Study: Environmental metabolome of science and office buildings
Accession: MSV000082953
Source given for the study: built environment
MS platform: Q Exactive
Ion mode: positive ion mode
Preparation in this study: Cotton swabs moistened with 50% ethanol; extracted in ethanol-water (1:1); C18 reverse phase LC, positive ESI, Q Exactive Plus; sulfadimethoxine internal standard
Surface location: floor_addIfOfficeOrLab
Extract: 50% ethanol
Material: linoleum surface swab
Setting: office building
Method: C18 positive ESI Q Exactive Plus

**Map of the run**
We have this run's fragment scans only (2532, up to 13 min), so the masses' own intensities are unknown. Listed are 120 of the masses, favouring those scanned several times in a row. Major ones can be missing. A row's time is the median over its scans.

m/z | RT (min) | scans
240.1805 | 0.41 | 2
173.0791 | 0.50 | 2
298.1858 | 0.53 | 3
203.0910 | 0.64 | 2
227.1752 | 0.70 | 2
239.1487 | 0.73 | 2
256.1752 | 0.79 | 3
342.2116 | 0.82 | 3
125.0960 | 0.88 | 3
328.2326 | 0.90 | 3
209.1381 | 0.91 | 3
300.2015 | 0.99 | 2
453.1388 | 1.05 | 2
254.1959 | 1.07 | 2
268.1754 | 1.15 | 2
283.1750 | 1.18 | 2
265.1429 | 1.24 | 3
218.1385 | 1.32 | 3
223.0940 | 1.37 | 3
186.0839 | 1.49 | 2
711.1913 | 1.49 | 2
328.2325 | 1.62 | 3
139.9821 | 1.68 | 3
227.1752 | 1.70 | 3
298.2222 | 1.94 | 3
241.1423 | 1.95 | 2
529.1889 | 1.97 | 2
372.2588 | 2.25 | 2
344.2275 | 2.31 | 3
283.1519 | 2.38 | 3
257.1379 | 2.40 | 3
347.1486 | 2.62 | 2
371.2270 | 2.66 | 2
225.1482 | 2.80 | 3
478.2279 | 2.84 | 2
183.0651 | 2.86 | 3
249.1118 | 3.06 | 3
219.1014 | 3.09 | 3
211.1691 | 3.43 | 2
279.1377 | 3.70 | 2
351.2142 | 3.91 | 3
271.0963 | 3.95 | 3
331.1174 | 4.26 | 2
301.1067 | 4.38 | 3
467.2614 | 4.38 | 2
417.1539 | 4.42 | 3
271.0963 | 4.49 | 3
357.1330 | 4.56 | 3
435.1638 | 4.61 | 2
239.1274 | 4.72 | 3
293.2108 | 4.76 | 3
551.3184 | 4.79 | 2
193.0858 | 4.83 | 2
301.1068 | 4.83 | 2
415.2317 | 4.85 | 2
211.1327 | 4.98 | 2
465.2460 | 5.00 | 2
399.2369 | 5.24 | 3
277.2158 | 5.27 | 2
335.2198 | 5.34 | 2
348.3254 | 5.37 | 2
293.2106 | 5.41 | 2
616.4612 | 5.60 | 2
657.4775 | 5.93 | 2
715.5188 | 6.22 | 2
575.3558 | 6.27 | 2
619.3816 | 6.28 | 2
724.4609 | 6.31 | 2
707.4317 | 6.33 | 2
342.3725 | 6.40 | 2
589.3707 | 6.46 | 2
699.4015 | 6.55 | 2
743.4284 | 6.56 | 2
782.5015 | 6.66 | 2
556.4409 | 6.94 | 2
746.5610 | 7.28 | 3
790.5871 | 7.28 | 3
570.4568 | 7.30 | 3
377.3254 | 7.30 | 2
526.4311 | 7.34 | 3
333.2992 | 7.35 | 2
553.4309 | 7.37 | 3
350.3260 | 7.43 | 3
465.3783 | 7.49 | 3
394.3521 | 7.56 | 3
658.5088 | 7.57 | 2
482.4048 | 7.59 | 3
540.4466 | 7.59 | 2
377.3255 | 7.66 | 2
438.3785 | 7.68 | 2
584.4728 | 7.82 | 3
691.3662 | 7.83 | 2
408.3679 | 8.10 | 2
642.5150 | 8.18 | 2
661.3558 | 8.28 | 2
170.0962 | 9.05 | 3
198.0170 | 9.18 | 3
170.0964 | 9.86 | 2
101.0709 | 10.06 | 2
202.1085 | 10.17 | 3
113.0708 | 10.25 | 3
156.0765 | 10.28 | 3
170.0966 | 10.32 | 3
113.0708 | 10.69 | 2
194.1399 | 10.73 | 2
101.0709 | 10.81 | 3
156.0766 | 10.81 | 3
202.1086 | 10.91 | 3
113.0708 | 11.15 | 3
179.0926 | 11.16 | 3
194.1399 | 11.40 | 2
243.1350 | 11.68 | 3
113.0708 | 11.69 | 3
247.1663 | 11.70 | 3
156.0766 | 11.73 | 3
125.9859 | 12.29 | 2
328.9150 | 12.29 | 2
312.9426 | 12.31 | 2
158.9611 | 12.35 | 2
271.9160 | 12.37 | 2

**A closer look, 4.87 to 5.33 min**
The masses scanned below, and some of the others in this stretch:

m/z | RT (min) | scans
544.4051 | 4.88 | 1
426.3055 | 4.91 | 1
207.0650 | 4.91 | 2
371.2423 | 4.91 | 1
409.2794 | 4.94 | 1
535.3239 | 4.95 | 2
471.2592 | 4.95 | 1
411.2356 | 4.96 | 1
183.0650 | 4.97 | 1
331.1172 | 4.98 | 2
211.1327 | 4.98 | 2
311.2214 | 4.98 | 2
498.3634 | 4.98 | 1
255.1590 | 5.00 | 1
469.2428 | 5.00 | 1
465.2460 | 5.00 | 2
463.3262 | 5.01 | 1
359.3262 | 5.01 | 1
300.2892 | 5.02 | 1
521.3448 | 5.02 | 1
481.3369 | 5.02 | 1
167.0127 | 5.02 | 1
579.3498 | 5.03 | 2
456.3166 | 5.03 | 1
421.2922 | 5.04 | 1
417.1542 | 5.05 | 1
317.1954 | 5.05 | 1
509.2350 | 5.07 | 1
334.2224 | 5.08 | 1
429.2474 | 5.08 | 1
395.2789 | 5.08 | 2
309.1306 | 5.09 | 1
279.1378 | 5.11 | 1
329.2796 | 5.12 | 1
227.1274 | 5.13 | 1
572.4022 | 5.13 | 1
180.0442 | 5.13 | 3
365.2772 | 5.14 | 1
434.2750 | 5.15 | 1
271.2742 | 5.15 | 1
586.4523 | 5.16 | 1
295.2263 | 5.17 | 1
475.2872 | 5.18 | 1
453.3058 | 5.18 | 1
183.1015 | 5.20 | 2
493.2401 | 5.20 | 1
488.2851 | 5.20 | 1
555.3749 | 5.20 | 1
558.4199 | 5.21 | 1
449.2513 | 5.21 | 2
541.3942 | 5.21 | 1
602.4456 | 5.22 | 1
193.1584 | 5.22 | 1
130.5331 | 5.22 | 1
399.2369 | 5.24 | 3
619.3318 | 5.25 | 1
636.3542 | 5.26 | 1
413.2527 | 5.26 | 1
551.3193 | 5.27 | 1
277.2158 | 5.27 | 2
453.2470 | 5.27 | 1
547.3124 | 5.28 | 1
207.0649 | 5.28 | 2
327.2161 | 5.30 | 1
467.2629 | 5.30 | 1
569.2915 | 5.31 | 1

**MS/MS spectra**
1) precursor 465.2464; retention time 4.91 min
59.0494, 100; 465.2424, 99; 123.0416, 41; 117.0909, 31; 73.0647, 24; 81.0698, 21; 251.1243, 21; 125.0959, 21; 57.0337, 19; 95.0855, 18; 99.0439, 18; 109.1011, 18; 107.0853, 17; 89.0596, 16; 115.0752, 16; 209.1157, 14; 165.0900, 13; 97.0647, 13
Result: By mass alone: 125.0959 C8H13O+, 117.0909 C6H13O2+, 115.0752 C6H11O2+, 109.1011 C8H13+, 107.0853 C8H11+, 99.0439 C5H7O2+, 97.0647 C6H9O+, 95.0855 C7H11+, 89.0596 C4H9O2+, 81.0698 C6H9+, 73.0647 C4H9O+, 59.0494 C3H7O+, 57.0337 C3H5O+.

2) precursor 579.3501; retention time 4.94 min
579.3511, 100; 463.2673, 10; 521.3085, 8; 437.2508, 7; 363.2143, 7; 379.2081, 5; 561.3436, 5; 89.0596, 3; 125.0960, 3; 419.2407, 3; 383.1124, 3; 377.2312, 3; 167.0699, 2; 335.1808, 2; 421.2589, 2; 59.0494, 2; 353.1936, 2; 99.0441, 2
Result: Tentative formulas, best first: C30H52NaO9+ 0.11. By mass alone: 125.0960 C8H13O+, 99.0441 C5H7O2+, 89.0596 C4H9O2+, 59.0494 C3H7O+.

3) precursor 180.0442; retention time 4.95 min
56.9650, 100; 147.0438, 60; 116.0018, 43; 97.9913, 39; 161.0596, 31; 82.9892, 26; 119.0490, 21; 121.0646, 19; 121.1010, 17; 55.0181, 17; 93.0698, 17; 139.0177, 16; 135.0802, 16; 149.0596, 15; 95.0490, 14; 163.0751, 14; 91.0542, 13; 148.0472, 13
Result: By mass alone: 55.0181 C3H3O+.

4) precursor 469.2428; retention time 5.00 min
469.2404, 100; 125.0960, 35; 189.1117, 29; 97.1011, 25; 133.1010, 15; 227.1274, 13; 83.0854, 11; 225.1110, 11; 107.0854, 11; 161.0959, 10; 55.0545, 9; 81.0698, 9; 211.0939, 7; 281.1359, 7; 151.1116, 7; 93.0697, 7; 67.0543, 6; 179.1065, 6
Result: Tentative composition C24H37O9+. Confidence 0.57.
Peak assignments: 55.0545 = C4H7+ | 67.0543 = C5H7+ | 81.0698 = C6H9+ | 83.0854 = C6H11+ | 93.0697 = C7H9+ | 97.1011 = C7H13+ | 107.0854 = C8H11+ | 125.0960 = C8H13O+ | 133.1010 = C10H13+ | 151.1116 = C10H15O+ | 161.0959 = C11H13O+ | 179.1065 = C11H15O2+ | 189.1117 = C9H17O4+ | 225.1110 = C12H17O4+ | 227.1274 = C12H19O4+ | 469.2404 = precursor

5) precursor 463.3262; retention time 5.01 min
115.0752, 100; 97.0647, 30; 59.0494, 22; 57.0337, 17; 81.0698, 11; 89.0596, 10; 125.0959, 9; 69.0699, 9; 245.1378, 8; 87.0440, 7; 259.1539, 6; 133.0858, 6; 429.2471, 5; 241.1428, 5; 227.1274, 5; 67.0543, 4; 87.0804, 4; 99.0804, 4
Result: Tentative composition C24H47O8+. Confidence 0.61.
Peak assignments: 57.0337 = C3H5O+ | 59.0494 = C3H7O+ | 67.0543 = C5H7+ | 69.0699 = C5H9+ | 81.0698 = C6H9+ | 87.0440 = C4H7O2+ | 87.0804 = C5H11O+ | 89.0596 = C4H9O2+ | 97.0647 = C6H9O+ | 99.0804 = C6H11O+ | 115.0752 = C6H11O2+ | 125.0959 = C8H13O+ | 133.0858 = C6H13O3+ | 227.1274 = C12H19O4+ | 241.1428 = C13H21O4+ | 245.1378 = C12H21O5+ | 259.1539 = C13H23O5+

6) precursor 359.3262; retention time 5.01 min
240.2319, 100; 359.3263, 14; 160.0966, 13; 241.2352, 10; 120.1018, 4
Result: Likely CCCCCCCCCCCC(=O)NCCC[N+](C)(C)CC(O)CO or a close isomer (C20H43N2O3, [M]+). Confidence 0.73.
Peak assignments: 160.0966 = C7H14NO3+ (C13H29N lost) | 240.2319 = C15H30NO+ (C5H13NO2 lost) | 359.3263 = precursor

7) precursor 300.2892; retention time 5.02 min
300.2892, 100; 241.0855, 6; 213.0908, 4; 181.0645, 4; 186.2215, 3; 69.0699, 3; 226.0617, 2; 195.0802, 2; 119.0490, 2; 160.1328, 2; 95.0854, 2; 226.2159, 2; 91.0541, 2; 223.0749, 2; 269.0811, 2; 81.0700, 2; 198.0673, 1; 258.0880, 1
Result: Likely formula C18H38NO2 ([M]+, ion C18H38NO2+).

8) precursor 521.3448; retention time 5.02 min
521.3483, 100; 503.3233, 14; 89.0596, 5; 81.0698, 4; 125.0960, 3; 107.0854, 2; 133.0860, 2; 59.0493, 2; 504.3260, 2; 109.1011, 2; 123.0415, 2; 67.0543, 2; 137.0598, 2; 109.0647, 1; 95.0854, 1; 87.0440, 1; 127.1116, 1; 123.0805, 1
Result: By mass alone: 137.0598 C8H9O2+, 133.0860 C6H13O3+, 127.1116 C8H15O+, 125.0960 C8H13O+, 123.0805 C8H11O+, 109.1011 C8H13+, 109.0647 C7H9O+, 107.0854 C8H11+, 95.0854 C7H11+, 89.0596 C4H9O2+, 87.0440 C4H7O2+, 81.0698 C6H9+, 67.0543 C5H7+, 59.0493 C3H7O+.

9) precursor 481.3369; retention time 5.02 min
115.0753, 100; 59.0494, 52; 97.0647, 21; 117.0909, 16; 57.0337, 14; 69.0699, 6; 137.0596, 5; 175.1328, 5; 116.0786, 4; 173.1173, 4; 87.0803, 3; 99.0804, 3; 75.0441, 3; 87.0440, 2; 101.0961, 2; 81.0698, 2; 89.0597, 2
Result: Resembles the [M+H]+ spectrum of PPG (8) (CC(O)COC(C)COC(C)COC(C)COC(C)COC(C)COC(C)COC(C)CO, m/z 483.3528); the precursor differs by -H2. Ion C24H49O9+, neutral C24H48O9. The link is tentative.
Peak assignments: 57.0337 = C3H5O+ | 59.0494 = C3H7O+ | 97.0647 = C6H9O+ | 99.0804 = C6H11O+ | 101.0961 = C6H13O+ | 115.0753 = C6H11O2+ | 117.0909 = C6H13O2+ | 173.1173 = C9H17O3+ | 175.1328 = C9H19O3+

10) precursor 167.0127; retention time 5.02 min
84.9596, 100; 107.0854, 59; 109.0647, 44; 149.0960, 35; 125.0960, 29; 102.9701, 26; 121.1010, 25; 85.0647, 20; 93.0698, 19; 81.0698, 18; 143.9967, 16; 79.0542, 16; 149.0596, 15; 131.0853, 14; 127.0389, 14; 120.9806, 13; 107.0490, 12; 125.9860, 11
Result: Reads as inorganic or metal-containing ion. This scan alone may not settle the call. Confidence 0.78.

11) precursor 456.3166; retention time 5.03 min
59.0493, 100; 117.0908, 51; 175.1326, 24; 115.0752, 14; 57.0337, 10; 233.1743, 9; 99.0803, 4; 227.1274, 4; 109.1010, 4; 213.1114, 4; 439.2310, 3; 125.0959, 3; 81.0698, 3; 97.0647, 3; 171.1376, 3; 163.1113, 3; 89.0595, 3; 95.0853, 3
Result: Tentative formulas, best first: C21H46NO9+ 0.52. The first would be C21H42O9 as [M+NH4]+. Under C21H46NO9+: fragments: 233.1743 C12H25O4+, 175.1326 C9H19O3+, 117.0908 C6H13O2+, 115.0752 C6H11O2+, 99.0803 C6H11O+, 59.0493 C3H7O+, 57.0337 C3H5O+.

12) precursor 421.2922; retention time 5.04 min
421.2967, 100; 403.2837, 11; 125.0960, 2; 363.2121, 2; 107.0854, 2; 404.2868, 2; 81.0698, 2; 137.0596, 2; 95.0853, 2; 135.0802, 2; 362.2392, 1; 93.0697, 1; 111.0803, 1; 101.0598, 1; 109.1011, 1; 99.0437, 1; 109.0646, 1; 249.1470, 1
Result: By mass alone: 137.0596 C8H9O2+, 135.0802 C9H11O+, 125.0960 C8H13O+, 111.0803 C7H11O+, 109.1011 C8H13+, 109.0646 C7H9O+, 107.0854 C8H11+, 101.0598 C5H9O2+, 99.0437 C5H7O2+, 95.0853 C7H11+, 93.0697 C7H9+, 81.0698 C6H9+.

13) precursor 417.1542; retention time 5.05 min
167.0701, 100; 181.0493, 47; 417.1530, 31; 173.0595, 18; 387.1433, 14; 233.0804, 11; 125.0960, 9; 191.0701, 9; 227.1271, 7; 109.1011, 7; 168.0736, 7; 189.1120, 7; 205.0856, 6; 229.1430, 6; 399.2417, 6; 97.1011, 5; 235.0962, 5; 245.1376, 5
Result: [M+H-H2O]+ of C22H26O9; best candidate, uncertain: Ciwujiatone, COc1cc(C(=O)C2COC(c3cc(OC)c(O)c(OC)c3)C2CO)cc(OC)c1O. Confidence 0.55. Likely class: Furanoid lignans.
Peak assignments: 97.1011 = C7H13+ | 109.1011 = C8H13+ | 125.0960 = C8H13O+ | 167.0701 = C9H11O3+ | 173.0595 = C11H9O2+ | 181.0493 = C9H9O4+ | 189.1120 = C9H17O4+ | 191.0701 = C11H11O3+ | 205.0856 = C12H13O3+ | 227.1271 = C12H19O4+ (C10H6O4 lost) | 233.0804 = C13H13O4+ (C9H12O4 lost) | 235.0962 = C13H15O4+ (C9H10O4 lost) | 387.1433 = C21H23O7+ (CH2O lost) | 417.1530 = precursor
Possible structures for C22H26O9 [M+H-H2O]+ (probability): Ciwujiatone, COc1cc(C(=O)C2COC(c3cc(OC)c(O)c(OC)c3)C2CO)cc(OC)c1O: 55% | COc1cc(C2OCC3C2COC3(O)c2cc(OC)c(O)c(OC)c2)cc(OC)c1O (in silico): 3% | not listed: 42%

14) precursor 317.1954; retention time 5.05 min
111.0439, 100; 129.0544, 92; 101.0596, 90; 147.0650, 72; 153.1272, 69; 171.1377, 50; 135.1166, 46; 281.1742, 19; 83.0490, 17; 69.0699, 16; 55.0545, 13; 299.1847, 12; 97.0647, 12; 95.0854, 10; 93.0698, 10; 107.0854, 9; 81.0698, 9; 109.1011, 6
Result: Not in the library, but it fragments like 3-hydroxydecanoyl glutamic acid (CCCCCCCC(O)CC(=O)NC(CCC(=O)O)C(=O)O) offset by -0.9952 = +CH -N. That gives C16H28O6 ([M+H]+). Treat the relationship as a lead only.
Peak assignments: 55.0545 = C4H7+ | 69.0699 = C5H9+ | 81.0698 = C6H9+ | 83.0490 = C5H7O+ | 93.0698 = C7H9+ | 95.0854 = C7H11+ | 97.0647 = C6H9O+ | 101.0596 = C5H9O2+ | 107.0854 = C8H11+ | 109.1011 = C8H13+ | 129.0544 = C6H9O3+ (C10H20O3 lost) | 135.1166 = C10H15+ (C6H14O6 lost) | 147.0650 = C6H11O4+ (C10H18O2 lost) | 153.1272 = C10H17O+ (C6H12O5 lost) | 281.1742 = C16H25O4+ (2 H2O lost) | 299.1847 = C16H27O5+ (H2O lost)

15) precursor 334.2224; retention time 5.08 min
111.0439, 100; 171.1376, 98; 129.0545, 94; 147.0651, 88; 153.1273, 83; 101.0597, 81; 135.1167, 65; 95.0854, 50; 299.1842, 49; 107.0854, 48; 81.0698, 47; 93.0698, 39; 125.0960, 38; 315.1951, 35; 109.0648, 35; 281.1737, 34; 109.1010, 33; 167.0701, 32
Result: Comes out with scan 14, and the two masses fit one molecule, C16H28O6, as [M+H]+ there and [M+NH4]+ here. That would make the ion C16H32NO6+.
Peak assignments: 81.0698 = C6H9+ | 93.0698 = C7H9+ | 95.0854 = C7H11+ | 101.0597 = C5H9O2+ | 107.0854 = C8H11+ | 109.0648 = C7H9O+ | 109.1010 = C8H13+ | 111.0439 = C6H7O2+ | 125.0960 = C8H13O+ | 129.0545 = C6H9O3+ | 135.1167 = C10H15+ | 147.0651 = C6H11O4+ (C10H21NO2 lost) | 153.1273 = C10H17O+ (C6H15NO5 lost) | 167.0701 = C9H11O3+ | 171.1376 = C10H19O2+ (C6H13NO4 lost) | 281.1737 = C16H25O4+ (2 H2O + NH3 lost) | 299.1842 = C16H27O5+ (H2O + NH3 lost)

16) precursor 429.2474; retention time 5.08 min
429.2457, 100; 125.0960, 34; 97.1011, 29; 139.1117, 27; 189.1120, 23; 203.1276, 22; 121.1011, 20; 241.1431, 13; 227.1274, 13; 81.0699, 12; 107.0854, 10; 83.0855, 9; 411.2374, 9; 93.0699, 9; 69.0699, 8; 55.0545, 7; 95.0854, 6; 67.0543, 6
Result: Composition C22H37O8+; not identified further. Confidence 0.98.
Peak assignments: 55.0545 = C4H7+ | 67.0543 = C5H7+ | 69.0699 = C5H9+ | 81.0699 = C6H9+ | 83.0855 = C6H11+ | 93.0699 = C7H9+ | 95.0854 = C7H11+ | 97.1011 = C7H13+ | 107.0854 = C8H11+ | 121.1011 = C9H13+ | 125.0960 = C8H13O+ | 139.1117 = C9H15O+ | 189.1120 = C9H17O4+ | 203.1276 = C10H19O4+ | 227.1274 = C12H19O4+ | 241.1431 = C13H21O4+ (C9H16O4 lost) | 411.2374 = C22H35O7+ (H2O lost) | 429.2457 = precursor

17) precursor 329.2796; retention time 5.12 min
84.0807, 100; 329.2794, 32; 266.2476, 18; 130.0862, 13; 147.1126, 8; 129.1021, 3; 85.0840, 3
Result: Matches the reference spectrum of Lauroyl Lysine. Formula C18H36N2O3, ion [M+H]+, structure CCCCCCCCCCCC(=O)NCCCCC(N)C(=O)O. Chain, branch and double-bond positions are not determined.
Peak assignments: 84.0807 = C5H10N+ | 129.1021 = C6H13N2O+ | 130.0862 = C6H12NO2+ (C12H25NO lost) | 147.1126 = C6H15N2O2+ (C12H22O lost) | 266.2476 = C17H32NO+ (CH5NO2 lost) | 329.2794 = precursor

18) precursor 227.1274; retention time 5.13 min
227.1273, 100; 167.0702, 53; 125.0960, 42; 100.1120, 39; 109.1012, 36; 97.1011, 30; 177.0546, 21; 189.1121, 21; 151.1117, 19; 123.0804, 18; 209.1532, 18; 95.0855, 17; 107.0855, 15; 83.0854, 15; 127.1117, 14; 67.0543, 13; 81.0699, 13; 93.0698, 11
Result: Composition C12H19O4+; not identified further. Confidence 0.99.
Peak assignments: 67.0543 = C5H7+ (C7H12O4 lost) | 81.0699 = C6H9+ (C6H10O4 lost) | 83.0854 = C6H11+ (C6H8O4 lost) | 93.0698 = C7H9+ (C5H10O4 lost) | 95.0855 = C7H11+ (C5H8O4 lost) | 97.1011 = C7H13+ (C5H6O4 lost) | 107.0855 = C8H11+ (C4H8O4 lost) | 109.1012 = C8H13+ (C4H6O4 lost) | 123.0804 = C8H11O+ (C4H8O3 lost) | 125.0960 = C8H13O+ (C4H6O3 lost) | 127.1117 = C8H15O+ (C4H4O3 lost) | 151.1117 = C10H15O+ (C2H4O3 lost) | 167.0702 = C9H11O3+ (C3H8O lost) | 189.1121 = C9H17O4+ (C3H2 lost) | 227.1273 = precursor

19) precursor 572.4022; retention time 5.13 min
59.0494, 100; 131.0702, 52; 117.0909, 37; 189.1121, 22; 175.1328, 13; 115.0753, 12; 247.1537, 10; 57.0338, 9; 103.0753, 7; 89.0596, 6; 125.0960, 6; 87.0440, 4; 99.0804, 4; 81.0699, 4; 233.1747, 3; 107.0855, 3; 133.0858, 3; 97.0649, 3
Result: Tentative composition C27H58NO11+. This spectrum alone may not be enough to confirm it. Confidence 0.67.
Peak assignments: 57.0338 = C3H5O+ | 59.0494 = C3H7O+ | 87.0440 = C4H7O2+ | 89.0596 = C4H9O2+ | 99.0804 = C6H11O+ | 103.0753 = C5H11O2+ | 115.0753 = C6H11O2+ | 117.0909 = C6H13O2+ | 125.0960 = C8H13O+ | 131.0702 = C6H11O3+ | 175.1328 = C9H19O3+ | 189.1121 = C9H17O4+ | 247.1537 = C12H23O5+

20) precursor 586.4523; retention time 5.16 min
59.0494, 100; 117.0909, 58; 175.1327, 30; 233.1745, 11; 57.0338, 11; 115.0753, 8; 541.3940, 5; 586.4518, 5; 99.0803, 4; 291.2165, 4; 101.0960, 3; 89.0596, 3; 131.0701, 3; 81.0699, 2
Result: Likely formula C29H60O10 ([M+NH4]+, ion C29H64NO10+). Confidence 0.88.
Peak assignments: 57.0338 = C3H5O+ | 59.0494 = C3H7O+ | 115.0753 = C6H11O2+ | 117.0909 = C6H13O2+ | 175.1327 = C9H19O3+ | 233.1745 = C12H25O4+ | 541.3940 = C27H57O10+ (C2H7N lost) | 586.4518 = precursor
Possible structures for C29H60O10 [M+NH4]+ (probability): CCOC(C)COC(C)COC(C)COC(C)COC(C)COC(C)COC(C)COC(C)COC(C)CO: 45% | CCOCC(C)OCC(C)OCC(C)OCC(C)OCC(C)OCC(C)OCC(C)OCC(C)OCC(C)O: 24% | not listed: 31%

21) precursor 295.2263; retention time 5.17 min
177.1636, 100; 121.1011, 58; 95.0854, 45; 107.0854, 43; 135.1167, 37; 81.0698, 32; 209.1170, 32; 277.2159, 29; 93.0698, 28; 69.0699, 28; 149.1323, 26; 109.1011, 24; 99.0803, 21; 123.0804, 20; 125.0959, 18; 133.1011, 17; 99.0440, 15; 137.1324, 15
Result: Composition C18H31O3+; not identified further. Confidence 1.00.
Peak assignments: 69.0699 = C5H9+ | 81.0698 = C6H9+ | 93.0698 = C7H9+ | 95.0854 = C7H11+ | 99.0440 = C5H7O2+ (C13H24O lost) | 99.0803 = C6H11O+ (C12H20O2 lost) | 107.0854 = C8H11+ (C10H20O3 lost) | 109.1011 = C8H13+ (C10H18O3 lost) | 121.1011 = C9H13+ (C9H18O3 lost) | 123.0804 = C8H11O+ (C10H20O2 lost) | 125.0959 = C8H13O+ (C10H18O2 lost) | 133.1011 = C10H13+ (C8H18O3 lost) | 135.1167 = C10H15+ (C8H16O3 lost) | 137.1324 = C10H17+ (C8H14O3 lost) | 149.1323 = C11H17+ (C7H14O3 lost) | 177.1636 = C13H21+ (C5H10O3 lost) | 209.1170 = C12H17O3+ (C6H14 lost) | 277.2159 = C18H29O2+ (H2O lost)

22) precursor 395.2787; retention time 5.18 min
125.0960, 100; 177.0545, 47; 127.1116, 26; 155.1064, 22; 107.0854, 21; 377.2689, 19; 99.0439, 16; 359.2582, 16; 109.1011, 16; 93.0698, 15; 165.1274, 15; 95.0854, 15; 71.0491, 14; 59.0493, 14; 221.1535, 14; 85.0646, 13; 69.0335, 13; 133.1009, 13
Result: Composition C23H39O5+; not identified further. Confidence 0.98.
Peak assignments: 59.0493 = C3H7O+ | 69.0335 = C4H5O+ | 71.0491 = C4H7O+ | 85.0646 = C5H9O+ | 93.0698 = C7H9+ | 95.0854 = C7H11+ | 99.0439 = C5H7O2+ | 107.0854 = C8H11+ | 109.1011 = C8H13+ | 125.0960 = C8H13O+ | 127.1116 = C8H15O+ | 133.1009 = C10H13+ | 155.1064 = C9H15O2+ | 165.1274 = C11H17O+ | 177.0545 = C10H9O3+ | 221.1535 = C14H21O2+ (C9H18O3 lost) | 359.2582 = C23H35O3+ (2 H2O lost) | 377.2689 = C23H37O4+ (H2O lost)

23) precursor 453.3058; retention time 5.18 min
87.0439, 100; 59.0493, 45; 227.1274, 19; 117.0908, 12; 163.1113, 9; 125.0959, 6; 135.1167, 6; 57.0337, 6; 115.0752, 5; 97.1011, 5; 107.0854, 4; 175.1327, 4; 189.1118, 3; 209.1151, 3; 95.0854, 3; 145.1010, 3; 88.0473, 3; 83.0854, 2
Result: Tentative composition C22H45O9+. Confidence 0.54.
Peak assignments: 57.0337 = C3H5O+ | 59.0493 = C3H7O+ | 87.0439 = C4H7O2+ | 97.1011 = C7H13+ | 115.0752 = C6H11O2+ | 117.0908 = C6H13O2+ | 125.0959 = C8H13O+ | 135.1167 = C10H15+ | 163.1113 = C11H15O+ | 227.1274 = C12H19O4+
Possible structures for C22H44O9 [M+H]+ (probability): CC(O)COC(C)COC(C)COC(C)COC(C)COC(C)COC(C)COC=O (in silico): 13% | not listed: 87%

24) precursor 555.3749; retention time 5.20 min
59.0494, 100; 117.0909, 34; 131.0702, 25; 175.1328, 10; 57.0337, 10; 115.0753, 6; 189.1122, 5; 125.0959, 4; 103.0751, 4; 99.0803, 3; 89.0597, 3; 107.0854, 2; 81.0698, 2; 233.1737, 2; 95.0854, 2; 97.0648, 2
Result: Tentative composition C27H55O11+. This scan alone may not settle the call. Confidence 0.82.
Peak assignments: 57.0337 = C3H5O+ | 59.0494 = C3H7O+ | 115.0753 = C6H11O2+ | 117.0909 = C6H13O2+ | 125.0959 = C8H13O+ | 131.0702 = C6H11O3+ | 175.1328 = C9H19O3+ | 189.1122 = C9H17O4+

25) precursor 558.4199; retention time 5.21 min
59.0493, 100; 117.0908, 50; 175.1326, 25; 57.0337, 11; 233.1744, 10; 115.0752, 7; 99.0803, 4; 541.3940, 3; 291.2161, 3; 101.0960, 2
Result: [M+NH4]+ of C27H56O10: PPG (9), CC(O)COC(C)COC(C)COC(C)COC(C)COC(C)COC(C)COC(C)COC(C)CO. Confidence 0.96.
Peak assignments: 57.0337 = C3H5O+ | 59.0493 = C3H7O+ | 115.0752 = C6H11O2+ | 117.0908 = C6H13O2+ | 175.1326 = C9H19O3+ | 233.1744 = C12H25O4+
Possible structures for C27H56O10 [M+NH4]+ (probability): PPG (9), CC(O)COC(C)COC(C)COC(C)COC(C)COC(C)COC(C)COC(C)COC(C)CO: 96% | not listed: 4%

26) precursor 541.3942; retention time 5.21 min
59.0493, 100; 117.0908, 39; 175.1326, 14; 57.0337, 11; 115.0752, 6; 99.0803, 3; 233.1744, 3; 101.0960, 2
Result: Comes out with scan 25, and the two masses fit one molecule, C27H56O10, as [M+NH4]+ there and [M+H]+ here. Putatively PPG (9) (C27H56O10, [M+H]+): C(OC(C)COC(C)COC(C)COC(C)COC(C)COC(C)COC(C)CO)C(C)OCC(C)O.
Peak assignments: 57.0337 = C3H5O+ | 59.0493 = C3H7O+ | 99.0803 = C6H11O+ | 101.0960 = C6H13O+ | 115.0752 = C6H11O2+ | 117.0908 = C6H13O2+ | 175.1326 = C9H19O3+ | 233.1744 = C12H25O4+

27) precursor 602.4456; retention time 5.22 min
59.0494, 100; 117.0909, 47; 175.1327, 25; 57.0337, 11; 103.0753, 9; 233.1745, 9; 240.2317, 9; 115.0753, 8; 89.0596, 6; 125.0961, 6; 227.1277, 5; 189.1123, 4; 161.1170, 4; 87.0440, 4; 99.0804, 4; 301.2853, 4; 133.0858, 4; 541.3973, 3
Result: Likely formula C29H60O11 ([M+NH4]+, ion C29H64NO11+). Confidence 0.87.
Peak assignments: 57.0337 = C3H5O+ | 59.0494 = C3H7O+ | 89.0596 = C4H9O2+ | 103.0753 = C5H11O2+ | 115.0753 = C6H11O2+ | 117.0909 = C6H13O2+ | 125.0961 = C8H13O+ | 161.1170 = C8H17O3+ | 175.1327 = C9H19O3+ | 189.1123 = C9H17O4+ | 227.1277 = C12H19O4+ | 233.1745 = C12H25O4+ | 240.2317 = C15H30NO+
Possible structures for C29H60O11 [M+NH4]+ (probability): CC(O)COC(C)COC(C)COC(C)COC(C)COC(C)COC(C)COC(C)COC(C)COCCO (in silico): 13% | CC(CO)OCC(C)OCC(C)OCC(C)OCC(C)OCC(C)OCC(C)OCC(C)OCC(C)OCCO (in silico): 9% | CCOCC(O)COC(C)COC(C)COC(C)COC(C)COC(C)COC(C)COC(C)COC(C)CO: 4% | not listed: 74%

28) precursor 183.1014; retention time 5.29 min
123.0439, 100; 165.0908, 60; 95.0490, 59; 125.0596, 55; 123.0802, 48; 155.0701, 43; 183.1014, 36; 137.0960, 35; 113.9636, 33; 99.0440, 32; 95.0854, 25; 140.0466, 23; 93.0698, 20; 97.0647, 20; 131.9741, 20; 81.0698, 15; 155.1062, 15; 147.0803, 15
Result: Composition C10H15O3+; not identified further. Confidence 1.00.
Peak assignments: 81.0698 = C6H9+ (C4H6O3 lost) | 93.0698 = C7H9+ (C3H6O3 lost) | 95.0490 = C6H7O+ (C4H8O2 lost) | 95.0854 = C7H11+ (C3H4O3 lost) | 97.0647 = C6H9O+ (C4H6O2 lost) | 99.0440 = C5H7O2+ (C5H8O lost) | 123.0439 = C7H7O2+ (C3H8O lost) | 123.0802 = C8H11O+ (C2H4O2 lost) | 125.0596 = C7H9O2+ (C3H6O lost) | 137.0960 = C9H13O+ (CH2O2 lost) | 140.0466 = C7H8O3+• | 147.0803 = C10H11O+ (2 H2O lost) | 155.0701 = C8H11O3+ (C2H4 lost) | 155.1062 = C9H15O2+ (CO lost) | 165.0908 = C10H13O2+ (H2O lost) | 183.1014 = precursor

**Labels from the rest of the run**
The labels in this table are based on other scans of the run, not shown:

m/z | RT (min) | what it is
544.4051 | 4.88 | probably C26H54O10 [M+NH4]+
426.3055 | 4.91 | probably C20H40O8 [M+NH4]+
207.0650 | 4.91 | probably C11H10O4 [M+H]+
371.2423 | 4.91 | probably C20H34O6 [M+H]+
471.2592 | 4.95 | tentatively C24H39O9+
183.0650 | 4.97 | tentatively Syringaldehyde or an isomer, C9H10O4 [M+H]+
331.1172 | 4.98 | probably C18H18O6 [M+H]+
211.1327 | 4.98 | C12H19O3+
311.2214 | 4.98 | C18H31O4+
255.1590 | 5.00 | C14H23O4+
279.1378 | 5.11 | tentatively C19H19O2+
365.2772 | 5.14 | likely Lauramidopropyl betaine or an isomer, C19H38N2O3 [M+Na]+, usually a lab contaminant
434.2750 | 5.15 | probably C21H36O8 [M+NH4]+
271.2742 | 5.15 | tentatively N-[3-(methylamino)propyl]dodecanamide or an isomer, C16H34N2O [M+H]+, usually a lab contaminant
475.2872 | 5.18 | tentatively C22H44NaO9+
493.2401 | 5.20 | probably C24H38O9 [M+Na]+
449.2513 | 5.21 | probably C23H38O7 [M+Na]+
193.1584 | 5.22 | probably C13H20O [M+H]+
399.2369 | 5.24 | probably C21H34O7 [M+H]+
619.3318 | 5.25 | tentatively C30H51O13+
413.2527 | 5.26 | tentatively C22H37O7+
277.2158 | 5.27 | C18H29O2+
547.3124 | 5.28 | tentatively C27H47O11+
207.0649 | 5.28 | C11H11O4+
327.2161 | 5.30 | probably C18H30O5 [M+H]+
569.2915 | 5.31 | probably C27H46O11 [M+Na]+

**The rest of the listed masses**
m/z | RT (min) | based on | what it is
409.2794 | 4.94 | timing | probably [M+H]+ of the molecule that gives 426.3055 (C20H40O8)
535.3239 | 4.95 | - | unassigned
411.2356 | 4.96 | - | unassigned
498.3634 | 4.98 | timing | probably [M+NH4]+ of the molecule that gives 481.3369 (C24H48O9)
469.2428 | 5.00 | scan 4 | tentatively C24H37O9+
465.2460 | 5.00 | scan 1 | unassigned
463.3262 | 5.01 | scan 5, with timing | probably [M+H-H2O]+ of the molecule that gives 481.3369 (C24H48O9)
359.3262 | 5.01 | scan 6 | likely CCCCCCCCCCCC(=O)NCCC[N+](C)(C)CC(O)CO or an isomer, C20H43N2O3 [M]+, usually a lab contaminant
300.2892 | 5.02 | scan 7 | probably C18H38NO2 [M]+
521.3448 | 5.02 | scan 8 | unassigned
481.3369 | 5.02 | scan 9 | probably C24H48O9 [M+H]+
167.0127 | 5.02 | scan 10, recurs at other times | probably an inorganic or metal-containing ion (perhaps background, or a peak's tail)
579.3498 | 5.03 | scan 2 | unassigned
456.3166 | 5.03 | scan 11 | unassigned
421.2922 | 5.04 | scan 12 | unassigned
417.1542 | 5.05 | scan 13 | tentatively Ciwujiatone, C22H26O9 [M+H-H2O]+
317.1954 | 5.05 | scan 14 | probably C16H28O6 [M+H]+
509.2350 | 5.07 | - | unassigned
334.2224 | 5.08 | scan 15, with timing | probably [M+NH4]+ of the molecule that gives 317.1954 (C16H28O6)
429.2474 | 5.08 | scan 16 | C22H37O8+
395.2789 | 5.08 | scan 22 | C23H39O5+
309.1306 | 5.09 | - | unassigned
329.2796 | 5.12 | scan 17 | putatively Lauroyl Lysine or an isomer, C18H36N2O3 [M+H]+
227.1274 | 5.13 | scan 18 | C12H19O4+
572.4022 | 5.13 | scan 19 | tentatively C27H58NO11+
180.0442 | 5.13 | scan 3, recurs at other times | unassigned (perhaps background, or a peak's tail)
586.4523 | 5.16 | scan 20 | probably C29H60O10 [M+NH4]+
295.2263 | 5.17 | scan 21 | C18H31O3+
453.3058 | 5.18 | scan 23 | tentatively C22H45O9+
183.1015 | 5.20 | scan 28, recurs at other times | C10H15O3+ (perhaps background, or a peak's tail)
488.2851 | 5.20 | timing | probably [M+NH4]+ of the molecule that gives 493.2401 (C24H38O9)
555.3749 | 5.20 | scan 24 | tentatively C27H55O11+
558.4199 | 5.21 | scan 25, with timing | probably [M+NH4]+ of the molecule that gives 541.3942 (putatively PPG (9)), usually a lab contaminant
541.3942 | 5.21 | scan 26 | putatively PPG (9), C27H56O10 [M+H]+, usually a lab contaminant
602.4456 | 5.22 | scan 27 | probably C29H60O11 [M+NH4]+
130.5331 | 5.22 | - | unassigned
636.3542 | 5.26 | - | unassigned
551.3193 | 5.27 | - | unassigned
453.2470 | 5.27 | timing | probably [M+H-H2O]+ of the molecule that gives 493.2401 (C24H38O9)
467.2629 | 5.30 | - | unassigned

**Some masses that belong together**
- At 4.91 min, 2 masses probably come from one molecule, C20H40O8: 426.3055 [M+NH4]+ and 409.2794 [M+H]+.
- At 5.02 min, 3 masses probably come from one molecule, C24H48O9: 481.3369 [M+H]+, 498.3634 [M+NH4]+ and 463.3262 [M+H-H2O]+.
- At 5.05 min, 2 masses probably come from one molecule, C16H28O6: 317.1954 [M+H]+ and 334.2224 [M+NH4]+.
- At 5.20 min, 3 masses probably come from one molecule, C24H38O9: 493.2401 [M+Na]+, 488.2851 [M+NH4]+ and 453.2470 [M+H-H2O]+.
- At 5.21 min, 2 masses probably come from one molecule, putatively PPG (9) (C27H56O10), usually a lab contaminant: 541.3942 [M+H]+ and 558.4199 [M+NH4]+.